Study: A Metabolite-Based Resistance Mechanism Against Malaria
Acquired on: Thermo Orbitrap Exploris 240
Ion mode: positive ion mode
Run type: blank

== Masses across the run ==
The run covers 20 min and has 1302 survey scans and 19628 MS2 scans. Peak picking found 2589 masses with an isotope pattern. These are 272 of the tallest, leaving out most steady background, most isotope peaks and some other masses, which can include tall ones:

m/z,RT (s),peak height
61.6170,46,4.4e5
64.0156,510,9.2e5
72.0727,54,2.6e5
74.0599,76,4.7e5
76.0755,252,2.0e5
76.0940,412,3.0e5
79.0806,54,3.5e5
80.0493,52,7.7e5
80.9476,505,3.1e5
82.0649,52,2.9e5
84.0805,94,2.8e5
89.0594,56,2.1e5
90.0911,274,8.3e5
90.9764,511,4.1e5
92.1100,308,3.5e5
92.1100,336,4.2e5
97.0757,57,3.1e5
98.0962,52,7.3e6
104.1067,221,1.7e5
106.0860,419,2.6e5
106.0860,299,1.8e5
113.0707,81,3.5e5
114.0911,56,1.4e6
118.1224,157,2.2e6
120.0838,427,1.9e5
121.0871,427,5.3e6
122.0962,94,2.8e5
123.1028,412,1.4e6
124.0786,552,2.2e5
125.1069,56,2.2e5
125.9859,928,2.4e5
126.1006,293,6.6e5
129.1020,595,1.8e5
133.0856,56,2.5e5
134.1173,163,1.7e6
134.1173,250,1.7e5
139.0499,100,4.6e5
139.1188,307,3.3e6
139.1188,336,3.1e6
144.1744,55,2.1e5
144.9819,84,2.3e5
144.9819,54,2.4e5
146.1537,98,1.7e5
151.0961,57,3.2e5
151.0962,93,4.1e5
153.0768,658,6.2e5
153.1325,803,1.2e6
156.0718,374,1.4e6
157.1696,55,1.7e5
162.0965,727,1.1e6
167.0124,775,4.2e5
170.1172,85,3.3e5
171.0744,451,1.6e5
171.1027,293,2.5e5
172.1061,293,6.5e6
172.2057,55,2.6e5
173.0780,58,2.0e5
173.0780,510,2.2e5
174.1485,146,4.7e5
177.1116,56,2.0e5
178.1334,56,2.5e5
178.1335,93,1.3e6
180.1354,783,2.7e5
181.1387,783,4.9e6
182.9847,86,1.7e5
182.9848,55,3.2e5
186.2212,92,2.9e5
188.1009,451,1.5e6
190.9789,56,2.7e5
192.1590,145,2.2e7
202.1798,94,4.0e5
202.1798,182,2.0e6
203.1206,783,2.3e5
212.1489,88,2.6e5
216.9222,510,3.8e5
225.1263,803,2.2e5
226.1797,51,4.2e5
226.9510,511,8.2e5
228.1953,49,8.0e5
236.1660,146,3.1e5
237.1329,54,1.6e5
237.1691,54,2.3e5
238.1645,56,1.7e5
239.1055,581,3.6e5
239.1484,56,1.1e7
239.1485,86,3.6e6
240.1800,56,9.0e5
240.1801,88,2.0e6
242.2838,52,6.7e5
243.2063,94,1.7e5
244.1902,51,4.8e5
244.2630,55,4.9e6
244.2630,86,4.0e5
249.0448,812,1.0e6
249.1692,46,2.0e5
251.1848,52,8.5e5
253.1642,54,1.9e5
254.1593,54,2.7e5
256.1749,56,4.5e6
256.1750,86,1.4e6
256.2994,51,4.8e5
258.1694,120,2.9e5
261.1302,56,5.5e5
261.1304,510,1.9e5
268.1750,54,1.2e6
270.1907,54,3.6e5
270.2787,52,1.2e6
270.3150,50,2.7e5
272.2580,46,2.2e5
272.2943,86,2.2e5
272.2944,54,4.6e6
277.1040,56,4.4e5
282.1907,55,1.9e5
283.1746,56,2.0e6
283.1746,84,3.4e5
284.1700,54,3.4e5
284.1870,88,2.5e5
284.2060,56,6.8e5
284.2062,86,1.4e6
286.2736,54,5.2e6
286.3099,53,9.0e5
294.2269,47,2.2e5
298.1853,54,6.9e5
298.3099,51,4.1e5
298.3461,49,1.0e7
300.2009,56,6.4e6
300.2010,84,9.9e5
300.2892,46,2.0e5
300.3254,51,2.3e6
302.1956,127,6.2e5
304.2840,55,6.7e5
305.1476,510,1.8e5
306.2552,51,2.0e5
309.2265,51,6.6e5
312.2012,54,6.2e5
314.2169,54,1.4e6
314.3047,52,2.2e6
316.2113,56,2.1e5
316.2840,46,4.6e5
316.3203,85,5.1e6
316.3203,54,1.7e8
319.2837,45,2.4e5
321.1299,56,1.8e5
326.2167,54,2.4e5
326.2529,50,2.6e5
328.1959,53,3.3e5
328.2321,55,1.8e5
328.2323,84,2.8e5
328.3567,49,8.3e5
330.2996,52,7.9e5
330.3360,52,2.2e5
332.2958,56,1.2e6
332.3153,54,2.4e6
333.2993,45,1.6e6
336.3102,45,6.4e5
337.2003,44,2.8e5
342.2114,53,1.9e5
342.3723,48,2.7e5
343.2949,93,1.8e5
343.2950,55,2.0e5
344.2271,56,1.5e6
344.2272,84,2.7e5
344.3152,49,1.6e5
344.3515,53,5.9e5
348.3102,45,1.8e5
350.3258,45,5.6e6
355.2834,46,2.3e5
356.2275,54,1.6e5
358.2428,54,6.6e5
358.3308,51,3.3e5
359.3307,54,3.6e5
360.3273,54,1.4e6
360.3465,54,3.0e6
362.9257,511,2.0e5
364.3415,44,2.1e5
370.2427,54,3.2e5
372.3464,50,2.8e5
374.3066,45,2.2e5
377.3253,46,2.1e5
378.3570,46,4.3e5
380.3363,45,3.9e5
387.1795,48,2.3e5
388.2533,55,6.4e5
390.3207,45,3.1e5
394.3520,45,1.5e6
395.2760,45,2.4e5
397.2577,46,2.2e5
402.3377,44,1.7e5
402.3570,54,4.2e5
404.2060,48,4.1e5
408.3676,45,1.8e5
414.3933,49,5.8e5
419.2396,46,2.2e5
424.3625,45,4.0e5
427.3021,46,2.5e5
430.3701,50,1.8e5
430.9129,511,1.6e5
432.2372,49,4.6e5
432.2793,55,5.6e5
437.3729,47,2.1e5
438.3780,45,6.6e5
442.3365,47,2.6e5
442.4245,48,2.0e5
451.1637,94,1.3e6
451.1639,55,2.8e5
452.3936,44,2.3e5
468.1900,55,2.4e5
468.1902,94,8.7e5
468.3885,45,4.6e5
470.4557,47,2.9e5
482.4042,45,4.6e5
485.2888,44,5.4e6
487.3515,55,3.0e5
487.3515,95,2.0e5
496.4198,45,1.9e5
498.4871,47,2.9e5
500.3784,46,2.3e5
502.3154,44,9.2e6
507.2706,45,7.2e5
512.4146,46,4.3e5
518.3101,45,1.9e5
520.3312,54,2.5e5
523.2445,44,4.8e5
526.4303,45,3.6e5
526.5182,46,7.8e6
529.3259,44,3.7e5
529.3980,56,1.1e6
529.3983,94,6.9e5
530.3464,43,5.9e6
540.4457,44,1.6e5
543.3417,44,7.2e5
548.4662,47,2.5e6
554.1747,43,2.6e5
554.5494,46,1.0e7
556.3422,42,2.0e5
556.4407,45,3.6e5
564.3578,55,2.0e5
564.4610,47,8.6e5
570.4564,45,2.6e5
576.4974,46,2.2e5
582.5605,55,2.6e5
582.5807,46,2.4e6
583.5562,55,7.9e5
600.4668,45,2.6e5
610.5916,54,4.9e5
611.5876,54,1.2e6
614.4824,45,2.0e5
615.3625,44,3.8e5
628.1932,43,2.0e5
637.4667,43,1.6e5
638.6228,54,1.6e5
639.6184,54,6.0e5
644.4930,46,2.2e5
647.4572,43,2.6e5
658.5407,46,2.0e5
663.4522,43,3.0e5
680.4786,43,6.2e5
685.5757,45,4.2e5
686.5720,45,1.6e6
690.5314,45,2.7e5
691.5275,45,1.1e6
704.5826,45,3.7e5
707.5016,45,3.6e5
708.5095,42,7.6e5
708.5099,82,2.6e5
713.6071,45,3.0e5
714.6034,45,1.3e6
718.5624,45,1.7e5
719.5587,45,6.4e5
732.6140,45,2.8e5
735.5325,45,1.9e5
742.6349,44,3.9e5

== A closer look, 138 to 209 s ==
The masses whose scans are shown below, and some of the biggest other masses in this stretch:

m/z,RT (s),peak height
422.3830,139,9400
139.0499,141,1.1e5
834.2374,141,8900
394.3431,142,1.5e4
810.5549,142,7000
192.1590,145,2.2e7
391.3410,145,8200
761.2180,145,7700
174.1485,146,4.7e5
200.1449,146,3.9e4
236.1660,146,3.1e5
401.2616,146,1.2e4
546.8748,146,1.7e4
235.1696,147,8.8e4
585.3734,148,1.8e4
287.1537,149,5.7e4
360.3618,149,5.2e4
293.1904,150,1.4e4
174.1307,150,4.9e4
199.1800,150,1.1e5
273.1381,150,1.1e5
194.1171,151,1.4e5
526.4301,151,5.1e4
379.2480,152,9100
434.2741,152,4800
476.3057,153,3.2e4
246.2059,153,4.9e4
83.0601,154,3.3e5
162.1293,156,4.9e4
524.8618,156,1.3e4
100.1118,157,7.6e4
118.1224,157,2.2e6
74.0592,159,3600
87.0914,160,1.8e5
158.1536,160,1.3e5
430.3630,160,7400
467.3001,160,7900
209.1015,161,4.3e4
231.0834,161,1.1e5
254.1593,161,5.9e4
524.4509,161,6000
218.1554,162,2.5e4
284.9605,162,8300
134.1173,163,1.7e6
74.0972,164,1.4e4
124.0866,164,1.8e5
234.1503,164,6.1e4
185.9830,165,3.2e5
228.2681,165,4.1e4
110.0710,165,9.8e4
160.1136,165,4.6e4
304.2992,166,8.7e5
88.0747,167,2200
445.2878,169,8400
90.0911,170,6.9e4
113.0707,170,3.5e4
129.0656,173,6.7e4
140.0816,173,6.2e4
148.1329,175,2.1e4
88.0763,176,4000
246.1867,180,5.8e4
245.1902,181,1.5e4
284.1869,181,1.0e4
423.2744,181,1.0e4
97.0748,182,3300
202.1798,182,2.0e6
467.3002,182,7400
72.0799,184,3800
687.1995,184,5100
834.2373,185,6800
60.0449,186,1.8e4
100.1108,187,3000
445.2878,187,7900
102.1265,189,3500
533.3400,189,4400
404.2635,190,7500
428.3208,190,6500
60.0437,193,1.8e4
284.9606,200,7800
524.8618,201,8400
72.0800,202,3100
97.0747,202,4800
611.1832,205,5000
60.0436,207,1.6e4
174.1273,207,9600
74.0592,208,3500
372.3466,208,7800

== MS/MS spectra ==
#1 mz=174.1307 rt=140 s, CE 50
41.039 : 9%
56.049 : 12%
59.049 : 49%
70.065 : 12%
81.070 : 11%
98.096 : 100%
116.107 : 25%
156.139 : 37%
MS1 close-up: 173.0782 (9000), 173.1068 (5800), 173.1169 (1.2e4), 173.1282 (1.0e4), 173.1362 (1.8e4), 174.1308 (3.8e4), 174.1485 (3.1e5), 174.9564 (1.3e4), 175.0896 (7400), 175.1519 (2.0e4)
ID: Assigned ions: 98.096 C6H12N+, 70.065 C4H8N+, 56.049 C3H6N+. Best ion formula, uncertain: C9H20NS+. Estimated probability 0.69. The spectrum may be mixed.

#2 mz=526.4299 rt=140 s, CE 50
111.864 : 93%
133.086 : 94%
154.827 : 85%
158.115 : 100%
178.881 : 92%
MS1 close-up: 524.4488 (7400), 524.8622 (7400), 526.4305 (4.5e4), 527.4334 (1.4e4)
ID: Best ion formula, uncertain: C27H60NO8+. A better scan would help confirm this. Much of the strong signal is not assigned to this ion.

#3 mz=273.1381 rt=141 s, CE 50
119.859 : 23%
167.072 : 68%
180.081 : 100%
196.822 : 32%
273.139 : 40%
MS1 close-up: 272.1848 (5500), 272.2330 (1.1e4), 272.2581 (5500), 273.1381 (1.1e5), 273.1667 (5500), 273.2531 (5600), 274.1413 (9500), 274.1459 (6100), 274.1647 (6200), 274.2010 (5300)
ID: Ion formula C19H17N2+; adduct and structure open. A better scan would help confirm this. Estimated probability 0.97.
Structure candidates for C19H16N2 [M+H]+, most likely first: 9-(2-pyridin-2-ylethyl)carbazole, c1ccc(CCn2c3ccccc3c3ccccc32)nc1, p=0.07; 9-(2-pyridin-4-ylethyl)carbazole, c1ccc2c(c1)c1ccccc1n2CCc1ccncc1, p=0.05; not listed, p=0.88

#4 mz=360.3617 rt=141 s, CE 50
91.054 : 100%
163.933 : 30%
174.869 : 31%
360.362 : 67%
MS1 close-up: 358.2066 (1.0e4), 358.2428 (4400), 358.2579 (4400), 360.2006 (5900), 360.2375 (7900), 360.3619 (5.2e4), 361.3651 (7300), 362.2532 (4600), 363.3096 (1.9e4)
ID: Best ion formula, uncertain: C25H46N+. Estimated probability 0.89.

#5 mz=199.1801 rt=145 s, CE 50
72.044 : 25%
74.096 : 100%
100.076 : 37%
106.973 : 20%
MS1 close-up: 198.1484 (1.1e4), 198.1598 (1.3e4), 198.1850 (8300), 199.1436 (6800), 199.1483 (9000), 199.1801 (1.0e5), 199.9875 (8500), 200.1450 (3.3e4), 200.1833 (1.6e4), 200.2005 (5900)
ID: C11H23N2O+; most likely C11H22N2O as [M+H]+. No structure assigned. Estimated probability 0.94. Likely class: Organic carbonic acids and derivatives.
Structure candidates for C11H22N2O [M+H]+, most likely first: 3-cyclohexyl-1,1-diethylurea, CCN(CC)C(=O)NC1CCCCC1, p=0.20; not listed, p=0.80

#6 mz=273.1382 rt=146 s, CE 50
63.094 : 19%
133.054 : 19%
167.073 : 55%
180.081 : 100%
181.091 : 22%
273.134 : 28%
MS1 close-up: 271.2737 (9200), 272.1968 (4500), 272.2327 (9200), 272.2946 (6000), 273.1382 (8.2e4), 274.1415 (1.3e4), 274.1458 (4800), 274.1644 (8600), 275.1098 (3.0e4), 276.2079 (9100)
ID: Best ion formula, uncertain: C19H17N2+. Estimated probability 0.56.
Structure candidates for C19H16N2 [M+H]+, most likely first: N,N'-diphenylbenzenecarboximidamide, c1ccc(N=C(Nc2ccccc2)c2ccccc2)cc1, p=0.10; not listed, p=0.90

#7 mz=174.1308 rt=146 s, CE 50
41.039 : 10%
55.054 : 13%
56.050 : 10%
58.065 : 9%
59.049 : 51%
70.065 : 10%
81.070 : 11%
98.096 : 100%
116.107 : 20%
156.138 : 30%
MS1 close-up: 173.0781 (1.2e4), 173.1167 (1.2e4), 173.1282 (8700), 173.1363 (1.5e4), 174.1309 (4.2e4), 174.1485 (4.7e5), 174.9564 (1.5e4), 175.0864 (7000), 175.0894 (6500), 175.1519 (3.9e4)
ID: Best ion formula, uncertain: C9H20NS+. Estimated probability 0.69. The spectrum may be mixed.

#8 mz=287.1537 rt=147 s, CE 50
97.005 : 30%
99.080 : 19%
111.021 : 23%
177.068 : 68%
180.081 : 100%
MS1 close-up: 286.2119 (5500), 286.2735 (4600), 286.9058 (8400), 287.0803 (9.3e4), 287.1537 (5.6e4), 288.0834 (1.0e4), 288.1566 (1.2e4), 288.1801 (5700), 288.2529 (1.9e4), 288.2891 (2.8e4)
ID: Best ion formula, uncertain: C20H19N2+. A better scan would help confirm this. Much of the strong signal is not assigned to this ion. The spectrum may be mixed.

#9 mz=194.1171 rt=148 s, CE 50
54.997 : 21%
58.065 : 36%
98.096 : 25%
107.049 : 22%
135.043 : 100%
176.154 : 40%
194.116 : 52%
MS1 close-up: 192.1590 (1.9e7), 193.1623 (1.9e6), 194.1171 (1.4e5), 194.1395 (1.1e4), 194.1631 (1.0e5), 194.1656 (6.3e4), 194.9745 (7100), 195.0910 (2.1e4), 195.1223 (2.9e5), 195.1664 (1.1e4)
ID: Losses from the precursor: C3H9N to 135.043. No confident formula. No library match. The spectrum may be mixed.

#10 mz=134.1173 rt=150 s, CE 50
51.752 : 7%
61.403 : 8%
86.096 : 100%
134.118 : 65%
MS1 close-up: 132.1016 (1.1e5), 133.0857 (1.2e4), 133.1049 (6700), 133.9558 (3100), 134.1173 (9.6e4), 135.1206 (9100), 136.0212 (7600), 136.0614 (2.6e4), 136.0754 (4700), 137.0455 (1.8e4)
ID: Ion formula C6H16NO2+; adduct and structure open. A better scan would help confirm this. Estimated probability 0.98.

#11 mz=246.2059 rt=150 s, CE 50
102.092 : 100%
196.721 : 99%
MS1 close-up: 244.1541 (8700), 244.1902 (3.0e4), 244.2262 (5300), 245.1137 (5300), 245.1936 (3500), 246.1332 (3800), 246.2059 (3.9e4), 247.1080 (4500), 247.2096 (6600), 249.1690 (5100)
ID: Best ion formula, uncertain: C13H28NO3+. A better scan would help confirm this. Estimated probability 0.85.

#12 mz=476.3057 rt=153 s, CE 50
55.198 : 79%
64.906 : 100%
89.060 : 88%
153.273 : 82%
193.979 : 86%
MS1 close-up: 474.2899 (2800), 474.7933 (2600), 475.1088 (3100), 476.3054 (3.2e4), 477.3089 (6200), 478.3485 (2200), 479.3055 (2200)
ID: Best ion formula, uncertain: C20H46NO11+. A better scan would help confirm this. Much of the strong signal is not assigned to this ion.

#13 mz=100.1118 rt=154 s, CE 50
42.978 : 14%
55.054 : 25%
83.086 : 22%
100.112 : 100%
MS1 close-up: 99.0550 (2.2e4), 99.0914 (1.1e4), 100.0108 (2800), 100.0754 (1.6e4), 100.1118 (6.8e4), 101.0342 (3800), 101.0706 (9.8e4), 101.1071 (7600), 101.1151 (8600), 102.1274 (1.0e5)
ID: Peaks explained: 83.086 C6H11+, 55.054 C4H7+. Ion formula C6H14N+; adduct and structure open. Estimated probability 1.00.

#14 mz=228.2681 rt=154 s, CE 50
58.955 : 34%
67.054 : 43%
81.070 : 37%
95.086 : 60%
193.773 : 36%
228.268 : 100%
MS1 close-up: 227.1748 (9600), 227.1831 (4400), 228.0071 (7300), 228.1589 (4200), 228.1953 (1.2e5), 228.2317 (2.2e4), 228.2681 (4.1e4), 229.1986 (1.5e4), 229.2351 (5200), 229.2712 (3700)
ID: Best ion formula, uncertain: C15H34N+. The spectrum may be mixed.

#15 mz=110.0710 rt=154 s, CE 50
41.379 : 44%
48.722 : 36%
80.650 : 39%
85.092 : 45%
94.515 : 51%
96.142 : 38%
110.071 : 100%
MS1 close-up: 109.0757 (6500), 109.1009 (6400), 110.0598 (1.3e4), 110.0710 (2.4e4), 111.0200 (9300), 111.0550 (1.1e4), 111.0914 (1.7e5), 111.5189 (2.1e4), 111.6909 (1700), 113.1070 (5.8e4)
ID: Ion formula C5H8N3+; adduct and structure open. A better scan would help confirm this. Much of the strong signal is not assigned to this ion.

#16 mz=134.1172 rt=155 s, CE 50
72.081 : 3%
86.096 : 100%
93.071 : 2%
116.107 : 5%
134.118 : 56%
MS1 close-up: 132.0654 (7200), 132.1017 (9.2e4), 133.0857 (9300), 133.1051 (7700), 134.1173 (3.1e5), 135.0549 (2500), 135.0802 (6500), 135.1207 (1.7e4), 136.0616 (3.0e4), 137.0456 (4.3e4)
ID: Peaks explained: 116.107 C6H14NO+, 86.096 C5H12N+. Ion formula C6H16NO2+; adduct and structure open. Estimated probability 1.00.

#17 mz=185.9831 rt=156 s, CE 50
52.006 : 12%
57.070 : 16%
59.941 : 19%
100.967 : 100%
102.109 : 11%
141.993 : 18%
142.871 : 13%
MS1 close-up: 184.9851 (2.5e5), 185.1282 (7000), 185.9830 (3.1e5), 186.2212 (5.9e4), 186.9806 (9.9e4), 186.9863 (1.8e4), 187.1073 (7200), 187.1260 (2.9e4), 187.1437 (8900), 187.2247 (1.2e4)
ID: Reads as inorganic or metal-containing ion. Estimated probability 0.80.

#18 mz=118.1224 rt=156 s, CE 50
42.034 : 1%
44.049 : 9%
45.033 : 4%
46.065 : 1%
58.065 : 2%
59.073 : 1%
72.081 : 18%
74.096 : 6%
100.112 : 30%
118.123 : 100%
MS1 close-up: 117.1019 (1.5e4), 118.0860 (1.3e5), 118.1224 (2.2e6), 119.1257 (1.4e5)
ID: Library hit: N,N-Diethylethanolamine; C6H15NO; [M+H]+; CCN(CC)CCO.

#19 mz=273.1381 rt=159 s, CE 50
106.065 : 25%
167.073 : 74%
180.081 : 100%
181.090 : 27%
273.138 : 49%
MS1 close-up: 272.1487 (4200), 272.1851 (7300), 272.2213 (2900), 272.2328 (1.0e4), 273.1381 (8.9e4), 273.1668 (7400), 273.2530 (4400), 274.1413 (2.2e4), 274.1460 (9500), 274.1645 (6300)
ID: Fragment formulas: 180.081 C13H10N+, 106.065 C7H8N+. Ion formula C19H17N2+; adduct and structure open. Estimated probability 0.99.
Structure candidates for C19H16N2 [M+H]+, most likely first: 9-(2-pyridin-2-ylethyl)carbazole, c1ccc(CCn2c3ccccc3c3ccccc32)nc1, p=0.08; 9-(2-pyridin-4-ylethyl)carbazole, c1ccc2c(c1)c1ccccc1n2CCc1ccncc1, p=0.06; not listed, p=0.86

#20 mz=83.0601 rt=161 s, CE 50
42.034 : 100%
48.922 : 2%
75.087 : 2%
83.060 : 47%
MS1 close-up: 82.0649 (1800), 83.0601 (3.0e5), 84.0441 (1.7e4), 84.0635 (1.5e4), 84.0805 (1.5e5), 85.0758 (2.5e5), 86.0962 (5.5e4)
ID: Ion formula C4H7N2+; adduct and structure open. Estimated probability 0.92.

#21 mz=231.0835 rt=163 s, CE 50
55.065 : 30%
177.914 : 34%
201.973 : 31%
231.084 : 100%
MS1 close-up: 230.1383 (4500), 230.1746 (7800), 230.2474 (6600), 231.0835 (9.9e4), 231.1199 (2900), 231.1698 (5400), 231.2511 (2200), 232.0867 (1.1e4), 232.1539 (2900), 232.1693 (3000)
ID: Ion formula C8H16NaO6+; adduct and structure open. This ion alone may not settle the call.

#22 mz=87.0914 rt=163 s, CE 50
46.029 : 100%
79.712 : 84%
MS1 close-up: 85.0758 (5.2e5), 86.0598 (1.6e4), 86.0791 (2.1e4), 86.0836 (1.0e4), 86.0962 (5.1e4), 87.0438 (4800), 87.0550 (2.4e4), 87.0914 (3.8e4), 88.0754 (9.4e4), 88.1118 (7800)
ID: Ion formula C4H11N2+; adduct and structure open. A better scan would help confirm this. Much of the strong signal is not assigned to this ion.

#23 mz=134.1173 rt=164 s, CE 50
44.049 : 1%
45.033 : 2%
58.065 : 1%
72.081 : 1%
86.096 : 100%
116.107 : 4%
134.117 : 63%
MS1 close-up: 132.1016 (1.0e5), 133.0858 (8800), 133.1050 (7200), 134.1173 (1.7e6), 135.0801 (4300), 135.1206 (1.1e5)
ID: Ion formula C6H16NO2+; adduct and structure open. Estimated probability 1.00. Likely class: Organonitrogen compounds.

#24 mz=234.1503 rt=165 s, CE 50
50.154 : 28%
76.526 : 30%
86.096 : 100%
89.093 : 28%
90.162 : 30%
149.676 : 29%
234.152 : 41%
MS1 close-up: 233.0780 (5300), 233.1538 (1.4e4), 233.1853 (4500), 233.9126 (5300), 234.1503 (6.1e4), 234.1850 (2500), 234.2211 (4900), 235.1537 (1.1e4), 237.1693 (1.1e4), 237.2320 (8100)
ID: Best ion formula, uncertain: C11H22NO4+. What was isolated is the M+2 isotope of that ion.

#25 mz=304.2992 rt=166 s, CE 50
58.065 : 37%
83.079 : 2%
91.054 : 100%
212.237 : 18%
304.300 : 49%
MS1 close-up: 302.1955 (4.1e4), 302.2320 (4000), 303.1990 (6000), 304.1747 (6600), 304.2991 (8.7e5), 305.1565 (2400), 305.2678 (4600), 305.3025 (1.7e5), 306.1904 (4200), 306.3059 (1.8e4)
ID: Fragment formulas: 91.054 C7H7+, 58.065 C3H8N+. [M]+ of C21H38N: Benzododecinium, CCCCCCCCCCCC[N+](C)(C)Cc1ccccc1, or an isomer much like it. Estimated probability 0.97. Likely class: Benzene and substituted derivatives.

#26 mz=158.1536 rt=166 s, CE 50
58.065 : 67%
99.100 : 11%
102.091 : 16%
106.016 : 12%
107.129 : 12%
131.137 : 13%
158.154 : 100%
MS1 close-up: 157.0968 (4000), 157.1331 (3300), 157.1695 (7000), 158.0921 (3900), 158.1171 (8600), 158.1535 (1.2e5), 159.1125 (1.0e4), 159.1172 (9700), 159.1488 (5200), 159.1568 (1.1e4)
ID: Ion formula C9H20NO+; adduct and structure open. Estimated probability 0.98.
Structure candidates for C9H19NO [M+H]+, most likely first: 2,2,6,6-Tetramethyl-4-piperidinol, CC1(C)CC(O)CC(C)(C)N1, p=0.16; not listed, p=0.84

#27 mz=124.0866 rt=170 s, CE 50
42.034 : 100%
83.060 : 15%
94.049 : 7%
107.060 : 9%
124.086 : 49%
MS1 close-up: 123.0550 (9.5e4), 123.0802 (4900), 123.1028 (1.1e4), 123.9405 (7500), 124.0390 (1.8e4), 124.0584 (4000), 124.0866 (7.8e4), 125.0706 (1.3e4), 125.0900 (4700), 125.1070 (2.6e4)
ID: C6H10N3+; most likely C6H9N3 as [M+H]+. No structure assigned. Estimated probability 0.98.
Structure candidates for C6H9N3 [M+H]+, most likely first: 2,4,6-trimethyl-1,3,5-triazine, Cc1nc(C)nc(C)n1, p=0.08; Cyanomethine, Cc1cc(N)nc(C)n1, p=0.08; 2,5-dimethylpyrimidin-4-amine, Cc1ncc(C)c(N)n1, p=0.03; not listed, p=0.81

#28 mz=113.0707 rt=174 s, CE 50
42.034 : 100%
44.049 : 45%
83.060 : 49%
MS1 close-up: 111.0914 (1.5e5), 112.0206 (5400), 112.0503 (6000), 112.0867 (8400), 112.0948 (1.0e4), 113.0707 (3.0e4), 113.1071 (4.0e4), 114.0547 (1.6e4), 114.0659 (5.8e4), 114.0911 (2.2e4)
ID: Fragment formulas: 83.060 C4H7N2+, 42.034 C2H4N+. Ion formula C5H9N2O+; adduct and structure open. Estimated probability 0.93.

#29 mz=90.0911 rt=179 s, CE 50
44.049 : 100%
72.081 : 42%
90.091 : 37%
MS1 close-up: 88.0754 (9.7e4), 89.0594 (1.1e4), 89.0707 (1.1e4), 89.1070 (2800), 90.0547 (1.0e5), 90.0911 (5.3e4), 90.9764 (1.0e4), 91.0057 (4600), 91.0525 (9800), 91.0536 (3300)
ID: Assigned ions: 72.081 C4H10N+, 44.049 C2H6N+. C4H12NO+; most likely C4H11NO as [M+H]+. No structure assigned. Estimated probability 0.99.
Structure candidates for C4H11NO [M+H]+, most likely first: 2-(ethylamino)ethanol, CCNCCO, p=0.27; Dimethylethanolamine, CN(C)CCO, p=0.25; 3-(methylamino)propan-1-ol, CNCCCO, p=0.05; not listed, p=0.43

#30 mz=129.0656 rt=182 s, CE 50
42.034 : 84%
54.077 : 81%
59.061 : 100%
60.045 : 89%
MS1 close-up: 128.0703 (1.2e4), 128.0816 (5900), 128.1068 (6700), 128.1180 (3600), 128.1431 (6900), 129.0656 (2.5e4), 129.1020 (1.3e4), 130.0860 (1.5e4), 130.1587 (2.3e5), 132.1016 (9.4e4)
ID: Peaks explained: 60.045 C2H6NO+, 59.061 C2H7N2+, 42.034 C2H4N+. C5H9N2O2+; most likely C5H8N2O2 as [M+H]+. No structure assigned. Estimated probability 0.76.

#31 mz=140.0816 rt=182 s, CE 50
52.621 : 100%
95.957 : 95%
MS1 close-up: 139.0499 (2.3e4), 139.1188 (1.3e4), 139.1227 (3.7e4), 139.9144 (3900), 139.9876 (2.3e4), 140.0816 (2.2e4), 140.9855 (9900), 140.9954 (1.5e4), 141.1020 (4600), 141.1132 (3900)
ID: Ion formula C6H10N3O+; adduct and structure open. This ion alone may not settle the call. Much of the strong signal is not assigned to this ion. The spectrum may be mixed.

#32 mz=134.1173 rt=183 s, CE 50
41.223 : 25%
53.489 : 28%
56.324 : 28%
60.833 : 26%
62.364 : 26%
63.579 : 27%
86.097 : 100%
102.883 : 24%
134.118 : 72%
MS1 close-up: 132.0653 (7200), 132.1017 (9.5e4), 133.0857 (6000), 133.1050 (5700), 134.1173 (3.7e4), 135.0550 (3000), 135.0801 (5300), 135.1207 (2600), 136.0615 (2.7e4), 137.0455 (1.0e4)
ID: Ion formula C6H16NO2+; adduct and structure open. A better scan would help confirm this. Much of the strong signal is not assigned to this ion.

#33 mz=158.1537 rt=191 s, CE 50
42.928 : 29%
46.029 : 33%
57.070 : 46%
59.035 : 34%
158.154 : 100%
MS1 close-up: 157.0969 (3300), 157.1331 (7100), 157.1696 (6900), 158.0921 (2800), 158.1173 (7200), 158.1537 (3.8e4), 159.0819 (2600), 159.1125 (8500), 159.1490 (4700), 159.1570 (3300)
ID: Ion formula C9H20NO+; adduct and structure open. Estimated probability 0.96.

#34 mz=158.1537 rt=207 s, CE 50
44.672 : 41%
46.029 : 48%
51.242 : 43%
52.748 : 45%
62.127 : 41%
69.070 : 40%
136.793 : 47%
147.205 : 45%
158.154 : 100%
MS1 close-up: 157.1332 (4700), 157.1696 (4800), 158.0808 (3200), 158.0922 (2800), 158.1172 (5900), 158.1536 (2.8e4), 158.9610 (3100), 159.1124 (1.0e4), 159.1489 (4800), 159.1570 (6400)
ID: Ion formula C9H20NO+; adduct and structure open. A better scan would help confirm this. Much of the strong signal is not assigned to this ion.

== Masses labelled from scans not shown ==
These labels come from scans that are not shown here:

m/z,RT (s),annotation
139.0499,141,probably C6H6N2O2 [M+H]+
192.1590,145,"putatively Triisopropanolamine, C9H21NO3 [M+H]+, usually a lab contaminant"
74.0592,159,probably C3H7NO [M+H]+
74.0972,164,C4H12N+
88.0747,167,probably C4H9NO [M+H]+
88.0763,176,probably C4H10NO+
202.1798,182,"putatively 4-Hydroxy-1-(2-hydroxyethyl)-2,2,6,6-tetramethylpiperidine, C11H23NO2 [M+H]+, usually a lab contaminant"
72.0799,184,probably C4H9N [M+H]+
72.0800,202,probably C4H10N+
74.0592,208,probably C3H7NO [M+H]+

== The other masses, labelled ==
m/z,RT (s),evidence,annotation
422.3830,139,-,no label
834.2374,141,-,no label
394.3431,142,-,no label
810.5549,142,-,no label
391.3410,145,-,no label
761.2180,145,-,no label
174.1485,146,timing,"probably [M+H-H2O]+ of the molecule that gives 192.1590 (putatively Triisopropanolamine), usually a lab contaminant"
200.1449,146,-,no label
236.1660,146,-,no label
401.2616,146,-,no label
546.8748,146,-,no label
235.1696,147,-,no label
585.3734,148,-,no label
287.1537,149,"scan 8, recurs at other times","tentatively C20H19N2+ (the spectrum may be mixed) (perhaps background, or a peak's tail)"
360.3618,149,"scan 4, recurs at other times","tentatively C25H46N+ (perhaps background, or a peak's tail)"
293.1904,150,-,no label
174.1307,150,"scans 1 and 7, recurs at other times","tentatively C9H20NS+ (the spectrum may be mixed) (perhaps background, or a peak's tail)"
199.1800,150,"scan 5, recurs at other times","probably C11H22N2O [M+H]+ (perhaps background, or a peak's tail)"
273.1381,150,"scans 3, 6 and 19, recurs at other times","probably C19H17N2+ (perhaps background, or a peak's tail)"
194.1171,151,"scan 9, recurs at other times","no label (perhaps background, or a peak's tail)"
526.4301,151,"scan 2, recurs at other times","tentatively C27H60NO8+ (the spectrum may be mixed) (perhaps background, or a peak's tail)"
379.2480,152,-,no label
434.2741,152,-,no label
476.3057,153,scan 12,tentatively C20H46NO11+ (the spectrum may be mixed)
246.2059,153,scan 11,tentatively C13H28NO3+
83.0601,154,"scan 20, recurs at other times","C4H7N2+ (perhaps background, or a peak's tail)"
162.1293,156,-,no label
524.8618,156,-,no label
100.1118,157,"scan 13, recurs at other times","C6H14N+ (perhaps background, or a peak's tail)"
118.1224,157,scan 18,"putatively N,N-Diethylethanolamine, C6H15NO [M+H]+, usually a lab contaminant"
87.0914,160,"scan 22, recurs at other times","probably C4H11N2+ (the spectrum may be mixed) (perhaps background, or a peak's tail)"
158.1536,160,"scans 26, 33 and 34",C9H20NO+
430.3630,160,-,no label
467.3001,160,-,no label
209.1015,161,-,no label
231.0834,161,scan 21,probably C8H16NaO6+
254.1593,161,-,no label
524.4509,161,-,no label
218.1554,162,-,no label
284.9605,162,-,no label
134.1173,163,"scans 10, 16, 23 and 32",probably C6H16NO2+
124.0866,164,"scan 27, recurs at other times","probably C6H9N3 [M+H]+ (perhaps background, or a peak's tail)"
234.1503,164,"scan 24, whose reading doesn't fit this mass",no label
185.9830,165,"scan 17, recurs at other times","probably an inorganic or metal-containing ion (perhaps background, or a peak's tail)"
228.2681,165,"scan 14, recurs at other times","tentatively C15H34N+ (the spectrum may be mixed) (perhaps background, or a peak's tail)"
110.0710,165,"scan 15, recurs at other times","probably C5H8N3+ (the spectrum may be mixed) (perhaps background, or a peak's tail)"
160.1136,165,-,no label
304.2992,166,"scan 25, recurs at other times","Benzododecinium or an isomer, C21H38N [M]+, usually a lab contaminant (perhaps background, or a peak's tail)"
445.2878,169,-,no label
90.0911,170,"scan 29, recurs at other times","probably C4H11NO [M+H]+ (perhaps background, or a peak's tail)"
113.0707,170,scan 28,C5H9N2O+
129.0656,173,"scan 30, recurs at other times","probably C5H8N2O2 [M+H]+ (perhaps background, or a peak's tail)"
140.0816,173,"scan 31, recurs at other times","probably C6H10N3O+ (the spectrum may be mixed) (perhaps background, or a peak's tail)"
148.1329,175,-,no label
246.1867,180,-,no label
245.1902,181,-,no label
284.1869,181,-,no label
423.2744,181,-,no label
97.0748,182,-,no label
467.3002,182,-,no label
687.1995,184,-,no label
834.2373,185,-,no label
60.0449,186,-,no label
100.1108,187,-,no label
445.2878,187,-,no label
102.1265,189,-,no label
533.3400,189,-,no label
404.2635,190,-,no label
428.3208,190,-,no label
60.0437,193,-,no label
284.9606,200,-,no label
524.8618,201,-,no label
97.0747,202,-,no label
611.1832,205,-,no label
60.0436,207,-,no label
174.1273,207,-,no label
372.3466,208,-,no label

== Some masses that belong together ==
- At 145 s, 2 masses probably come from one molecule, putatively Triisopropanolamine (C9H21NO3), usually a lab contaminant: 192.1590 [M+H]+ and 174.1485 [M+H-H2O]+.